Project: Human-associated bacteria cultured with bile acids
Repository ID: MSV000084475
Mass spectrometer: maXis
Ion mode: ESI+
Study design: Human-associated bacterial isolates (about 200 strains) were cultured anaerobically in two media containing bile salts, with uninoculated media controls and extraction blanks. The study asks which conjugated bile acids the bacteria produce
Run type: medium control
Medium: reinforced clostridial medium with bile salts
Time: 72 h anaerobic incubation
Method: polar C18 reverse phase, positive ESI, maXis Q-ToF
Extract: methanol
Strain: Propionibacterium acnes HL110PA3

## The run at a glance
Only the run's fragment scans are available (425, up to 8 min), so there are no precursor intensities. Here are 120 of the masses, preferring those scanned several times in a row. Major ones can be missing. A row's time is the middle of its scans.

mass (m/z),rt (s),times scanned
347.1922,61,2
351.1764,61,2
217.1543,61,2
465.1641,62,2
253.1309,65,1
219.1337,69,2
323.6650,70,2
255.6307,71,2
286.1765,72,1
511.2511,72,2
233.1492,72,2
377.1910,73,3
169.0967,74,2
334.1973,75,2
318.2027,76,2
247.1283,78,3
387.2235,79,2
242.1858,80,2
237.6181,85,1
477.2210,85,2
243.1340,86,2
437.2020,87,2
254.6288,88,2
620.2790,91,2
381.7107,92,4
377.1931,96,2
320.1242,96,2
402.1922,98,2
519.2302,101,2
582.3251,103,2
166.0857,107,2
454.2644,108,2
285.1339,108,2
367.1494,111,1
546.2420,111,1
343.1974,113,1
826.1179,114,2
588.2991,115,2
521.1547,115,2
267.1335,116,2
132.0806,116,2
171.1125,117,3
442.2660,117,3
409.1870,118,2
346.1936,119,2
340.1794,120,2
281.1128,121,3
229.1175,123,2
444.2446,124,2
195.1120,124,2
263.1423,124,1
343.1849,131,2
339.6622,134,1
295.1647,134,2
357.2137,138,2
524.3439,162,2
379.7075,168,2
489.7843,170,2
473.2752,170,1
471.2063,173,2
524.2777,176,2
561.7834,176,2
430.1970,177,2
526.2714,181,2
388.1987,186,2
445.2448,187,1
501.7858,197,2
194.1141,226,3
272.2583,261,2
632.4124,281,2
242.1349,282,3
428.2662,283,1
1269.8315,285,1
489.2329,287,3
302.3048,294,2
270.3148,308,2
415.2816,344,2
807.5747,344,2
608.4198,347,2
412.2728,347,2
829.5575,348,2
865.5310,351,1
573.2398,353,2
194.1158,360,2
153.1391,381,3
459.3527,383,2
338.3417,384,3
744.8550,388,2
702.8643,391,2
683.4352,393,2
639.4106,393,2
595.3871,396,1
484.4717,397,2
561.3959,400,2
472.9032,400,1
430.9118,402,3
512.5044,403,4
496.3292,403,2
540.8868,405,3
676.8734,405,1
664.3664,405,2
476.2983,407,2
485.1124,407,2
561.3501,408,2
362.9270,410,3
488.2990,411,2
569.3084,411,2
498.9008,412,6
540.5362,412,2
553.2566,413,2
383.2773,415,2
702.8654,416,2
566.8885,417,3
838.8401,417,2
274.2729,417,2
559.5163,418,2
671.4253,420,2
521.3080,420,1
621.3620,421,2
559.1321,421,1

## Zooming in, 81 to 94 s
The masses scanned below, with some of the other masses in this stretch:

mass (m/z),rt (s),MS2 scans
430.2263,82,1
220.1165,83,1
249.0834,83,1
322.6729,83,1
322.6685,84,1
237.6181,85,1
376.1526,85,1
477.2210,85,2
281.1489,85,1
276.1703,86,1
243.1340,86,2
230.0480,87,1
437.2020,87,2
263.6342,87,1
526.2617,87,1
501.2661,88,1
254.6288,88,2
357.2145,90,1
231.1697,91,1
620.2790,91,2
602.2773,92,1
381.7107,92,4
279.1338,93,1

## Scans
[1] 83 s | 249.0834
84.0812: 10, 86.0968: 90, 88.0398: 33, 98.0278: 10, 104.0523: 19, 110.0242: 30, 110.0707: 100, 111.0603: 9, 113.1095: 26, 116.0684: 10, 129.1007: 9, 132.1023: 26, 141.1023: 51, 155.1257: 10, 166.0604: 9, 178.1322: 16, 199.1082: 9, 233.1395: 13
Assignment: Best ion formula, uncertain: C10H14N2NaO4+. A better scan would help confirm this. (p = 0.73).
Assigned peaks: 141.1023 C7H13N2O+ | 110.0242 C5H4NO2+ | 88.0398 C3H6NO2+ | 86.0968 C5H12N+ | 84.0812 C5H10N+
Chance of each structure for C10H14N2O4 [M+Na]+: Carbidopa, CC(Cc1ccc(O)c(O)c1)(NN)C(=O)O: 0.24 | Porphobilinogen, NCc1[nH]cc(CCC(=O)O)c1CC(=O)O: 0.07 | something else: 0.69

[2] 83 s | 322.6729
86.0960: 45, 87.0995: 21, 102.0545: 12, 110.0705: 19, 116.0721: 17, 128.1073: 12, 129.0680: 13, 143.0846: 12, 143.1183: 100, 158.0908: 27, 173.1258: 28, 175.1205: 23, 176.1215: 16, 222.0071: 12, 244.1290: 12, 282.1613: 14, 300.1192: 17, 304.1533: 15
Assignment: By mass alone: 110.0705 C5H8N3+, 102.0545 C4H8NO2+, 86.0960 C5H12N+. Commonly read as 110.0705 (histidine immonium), 86.0960 (leucine or isoleucine immonium), though other structures fit.

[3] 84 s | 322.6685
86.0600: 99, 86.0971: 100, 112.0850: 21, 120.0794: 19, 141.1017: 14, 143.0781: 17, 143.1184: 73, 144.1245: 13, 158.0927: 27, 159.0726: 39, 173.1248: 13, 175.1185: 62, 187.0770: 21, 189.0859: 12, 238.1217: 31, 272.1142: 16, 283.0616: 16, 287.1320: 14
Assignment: By mass alone: 86.0971 C5H12N+, 86.0600 C4H8NO+. Commonly read as 86.0971 (leucine or isoleucine immonium), though other structures fit.

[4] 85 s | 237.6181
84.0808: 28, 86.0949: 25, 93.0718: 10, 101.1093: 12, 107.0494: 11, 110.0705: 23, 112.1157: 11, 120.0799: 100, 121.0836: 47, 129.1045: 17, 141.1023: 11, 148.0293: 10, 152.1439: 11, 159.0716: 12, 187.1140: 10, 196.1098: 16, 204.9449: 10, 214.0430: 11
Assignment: Unassigned.

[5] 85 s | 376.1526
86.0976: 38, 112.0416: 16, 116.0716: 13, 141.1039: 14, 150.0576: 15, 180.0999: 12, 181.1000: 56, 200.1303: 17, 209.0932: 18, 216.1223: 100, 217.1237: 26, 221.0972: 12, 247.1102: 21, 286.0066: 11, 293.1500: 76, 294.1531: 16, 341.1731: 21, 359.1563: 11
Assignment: Best ion formula, uncertain: C21H23NNaO4+.

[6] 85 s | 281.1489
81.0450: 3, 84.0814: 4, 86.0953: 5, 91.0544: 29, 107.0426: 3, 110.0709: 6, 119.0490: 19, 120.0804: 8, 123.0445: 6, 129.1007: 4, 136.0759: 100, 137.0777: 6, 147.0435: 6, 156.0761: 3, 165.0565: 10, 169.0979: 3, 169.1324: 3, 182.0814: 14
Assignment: C14H21N2O4+; most likely C14H20N2O4 as [M+H]+. No structure assigned. (p = 0.93). Class: Carboxylic acids and derivatives.
Assigned peaks: 182.0814 C9H12NO3+ (loss of C5H9NO) | 147.0435 C9H7O2+ | 136.0759 C8H10NO+ | 123.0445 C7H7O2+ | 120.0804 C8H10N+ | 119.0490 C8H7O+ | 91.0544 C7H7+ | 84.0814 C5H10N+
Chance of each structure for C14H20N2O4 [M+H]+: Val-Tyr, CC(C)C(N)C(=O)NC(Cc1ccc(O)cc1)C(=O)O: 0.13 | 2-(5-aminopentanoylamino)-3-(4-hydroxyphenyl)propanoic acid, NCCCCC(=O)NC(Cc1ccc(O)cc1)C(=O)O: 0.09 | Tyrosyl-Valine, CC(C)C(NC(=O)C(N)Cc1ccc(O)cc1)C(=O)O: 0.06 | something else: 0.72

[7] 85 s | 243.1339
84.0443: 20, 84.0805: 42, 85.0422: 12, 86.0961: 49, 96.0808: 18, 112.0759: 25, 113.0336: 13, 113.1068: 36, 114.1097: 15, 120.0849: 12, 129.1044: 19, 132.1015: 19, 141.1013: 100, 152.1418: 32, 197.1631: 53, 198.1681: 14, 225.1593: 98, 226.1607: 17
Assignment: C11H19N2O4+; most likely C11H18N2O4 as [M+H]+. No structure assigned. (p = 0.87).
Assigned peaks: 141.1013 C7H13N2O+ | 132.1015 C6H14NO2+ | 113.1068 C6H13N2+ | 113.0336 C4H5N2O2+ | 112.0759 C6H10NO+ | 96.0808 C6H10N+ | 86.0961 C5H12N+ | 84.0805 C5H10N+ | 84.0443 C4H6NO+

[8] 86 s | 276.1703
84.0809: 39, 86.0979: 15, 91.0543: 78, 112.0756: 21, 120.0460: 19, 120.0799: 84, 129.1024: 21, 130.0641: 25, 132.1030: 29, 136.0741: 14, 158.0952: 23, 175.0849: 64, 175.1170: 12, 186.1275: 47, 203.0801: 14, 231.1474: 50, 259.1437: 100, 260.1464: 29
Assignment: C15H22N3O2+; most likely C15H21N3O2 as [M+H]+. No structure assigned. A better scan would help confirm this. (p = 0.72).
Assigned peaks: 259.1437 C15H19N2O2+ (loss of NH3) | 186.1275 C13H16N+ (loss of C2H6N2O2) | 129.1024 C6H13N2O+ | 120.0799 C8H10N+ | 112.0756 C6H10NO+ | 91.0543 C7H7+ | 84.0809 C5H10N+

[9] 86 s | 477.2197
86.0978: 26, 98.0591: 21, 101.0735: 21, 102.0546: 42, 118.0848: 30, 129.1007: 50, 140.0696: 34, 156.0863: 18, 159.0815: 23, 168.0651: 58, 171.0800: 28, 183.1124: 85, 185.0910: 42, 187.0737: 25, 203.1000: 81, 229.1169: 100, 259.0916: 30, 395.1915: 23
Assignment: C19H33N4O10+; most likely C19H32N4O10 as [M+H]+. No structure assigned. A better scan would help confirm this. (p = 0.87).
Assigned peaks: 259.0916 C10H15N2O6+ | 229.1169 C10H17N2O4+ | 187.0737 C10H9N3O+• | 185.0910 C8H13N2O3+ | 183.1124 C9H15N2O2+ | 171.0800 C12H11O+ | 168.0651 C8H10NO3+ | 102.0546 C4H8NO2+ | 98.0591 C5H8NO+

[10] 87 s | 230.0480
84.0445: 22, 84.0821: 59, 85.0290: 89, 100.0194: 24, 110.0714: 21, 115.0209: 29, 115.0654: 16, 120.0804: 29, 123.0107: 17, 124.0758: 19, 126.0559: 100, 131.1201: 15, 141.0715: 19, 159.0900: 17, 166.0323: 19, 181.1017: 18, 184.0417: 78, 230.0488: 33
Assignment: Composition C9H12NO4S+; not identified further. A better scan would help confirm this. (p = 0.97).
Assigned peaks: 230.0488 precursor | 184.0417 C8H10NO2S+ (loss of CH2O2) | 166.0323 C8H8NOS+ (loss of CH2O2 + H2O) | 126.0559 C6H8NO2+ | 124.0758 C7H10NO+ | 123.0107 C3H7O3S+ | 120.0804 C8H10N+ | 115.0209 C5H7OS+ | 85.0290 C4H5O2+ | 84.0445 C4H6NO+

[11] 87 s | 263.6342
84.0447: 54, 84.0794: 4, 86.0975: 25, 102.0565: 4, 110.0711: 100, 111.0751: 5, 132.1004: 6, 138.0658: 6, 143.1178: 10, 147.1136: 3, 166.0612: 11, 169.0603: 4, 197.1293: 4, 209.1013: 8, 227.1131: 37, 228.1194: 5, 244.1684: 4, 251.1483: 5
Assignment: Unknown.

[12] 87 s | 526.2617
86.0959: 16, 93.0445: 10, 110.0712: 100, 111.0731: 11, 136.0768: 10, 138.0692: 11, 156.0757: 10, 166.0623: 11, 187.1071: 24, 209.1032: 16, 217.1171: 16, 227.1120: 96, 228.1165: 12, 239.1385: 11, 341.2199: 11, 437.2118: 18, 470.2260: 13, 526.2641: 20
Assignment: C22H36N7O8+; most likely C22H35N7O8 as [M+H]+. No structure assigned. (p = 0.90). Class: Polypeptides. A better scan would help confirm this.
Assigned peaks: 526.2641 precursor | 470.2260 C20H32N5O8+ (loss of C2H4N2) | 437.2118 C19H29N6O6+ (loss of C3H7NO2) | 239.1385 C12H19N2O3+ | 227.1120 C8H19O7+ | 209.1032 C9H13N4O2+ | 187.1071 C8H15N2O3+ | 166.0623 C9H10O3+• | 110.0712 C5H8N3+ | 93.0445 C5H5N2+ | 86.0959 C5H12N+
Chance of each structure for C22H35N7O8 [M+H]+: CCC(C)C(NC(=O)CNC(=O)C(N)CCC(=O)O)C(=O)NC(Cc1cnc[nH]1)C(=O)NC(C)C(=O)O (in silico): 0.11 | CC(C)CC(NC(=O)CNC(=O)C(N)CCC(=O)O)C(=O)NC(Cc1cnc[nH]1)C(=O)NC(C)C(=O)O: 0.06 | something else: 0.83

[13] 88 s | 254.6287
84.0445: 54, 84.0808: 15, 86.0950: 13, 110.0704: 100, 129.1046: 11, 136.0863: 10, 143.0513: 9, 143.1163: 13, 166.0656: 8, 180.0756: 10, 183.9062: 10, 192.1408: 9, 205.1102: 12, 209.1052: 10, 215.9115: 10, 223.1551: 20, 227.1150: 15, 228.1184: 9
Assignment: Unassigned.

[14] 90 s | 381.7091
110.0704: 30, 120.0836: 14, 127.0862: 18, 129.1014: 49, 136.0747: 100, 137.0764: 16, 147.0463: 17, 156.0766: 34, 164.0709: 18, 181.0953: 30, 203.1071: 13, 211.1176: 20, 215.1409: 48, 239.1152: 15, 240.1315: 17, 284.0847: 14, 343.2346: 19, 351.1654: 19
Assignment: By mass alone: 156.0766 C6H10N3O2+, 110.0704 C5H8N3+. Commonly read as 110.0704 (histidine immonium), though other structures fit.

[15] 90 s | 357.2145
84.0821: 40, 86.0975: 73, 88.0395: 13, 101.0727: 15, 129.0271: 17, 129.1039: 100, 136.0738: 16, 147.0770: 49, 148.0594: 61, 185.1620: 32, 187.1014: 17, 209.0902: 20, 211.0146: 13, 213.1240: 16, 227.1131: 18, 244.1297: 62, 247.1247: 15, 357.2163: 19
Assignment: Best ion formula, uncertain: C16H29N4O5+. A better scan would help confirm this.

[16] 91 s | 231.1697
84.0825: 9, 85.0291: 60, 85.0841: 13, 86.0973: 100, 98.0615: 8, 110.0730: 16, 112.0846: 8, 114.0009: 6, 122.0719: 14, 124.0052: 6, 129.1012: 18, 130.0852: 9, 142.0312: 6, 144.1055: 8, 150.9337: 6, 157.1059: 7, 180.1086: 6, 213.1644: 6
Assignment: C11H23N2O3+; most likely C11H22N2O3 as [M+H]+. No structure assigned. (p = 0.78).
Assigned peaks: 129.1012 C6H13N2O+ | 122.0719 C8H10O+• | 86.0973 C5H12N+ | 85.0291 C4H5O2+

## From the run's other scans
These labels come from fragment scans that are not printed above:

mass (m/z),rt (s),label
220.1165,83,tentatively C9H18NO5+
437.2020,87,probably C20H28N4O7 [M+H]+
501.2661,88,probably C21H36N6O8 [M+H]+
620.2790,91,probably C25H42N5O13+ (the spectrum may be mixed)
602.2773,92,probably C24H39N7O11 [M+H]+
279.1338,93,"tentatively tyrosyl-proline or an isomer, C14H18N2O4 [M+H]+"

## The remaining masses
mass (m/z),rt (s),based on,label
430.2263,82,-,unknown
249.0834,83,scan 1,tentatively C10H14N2NaO4+
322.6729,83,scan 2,unknown
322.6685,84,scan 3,unknown
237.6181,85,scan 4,unknown
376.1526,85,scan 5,tentatively C21H23NNaO4+
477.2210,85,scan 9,probably C19H32N4O10 [M+H]+
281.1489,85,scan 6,probably C14H20N2O4 [M+H]+
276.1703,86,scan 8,probably C15H21N3O2 [M+H]+
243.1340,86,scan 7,probably C11H18N2O4 [M+H]+
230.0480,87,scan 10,probably C9H12NO4S+
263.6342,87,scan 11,unknown
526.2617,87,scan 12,probably C22H35N7O8 [M+H]+
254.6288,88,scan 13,unknown
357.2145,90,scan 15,tentatively C16H29N4O5+
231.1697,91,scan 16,probably C11H22N2O3 [M+H]+
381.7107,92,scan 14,unknown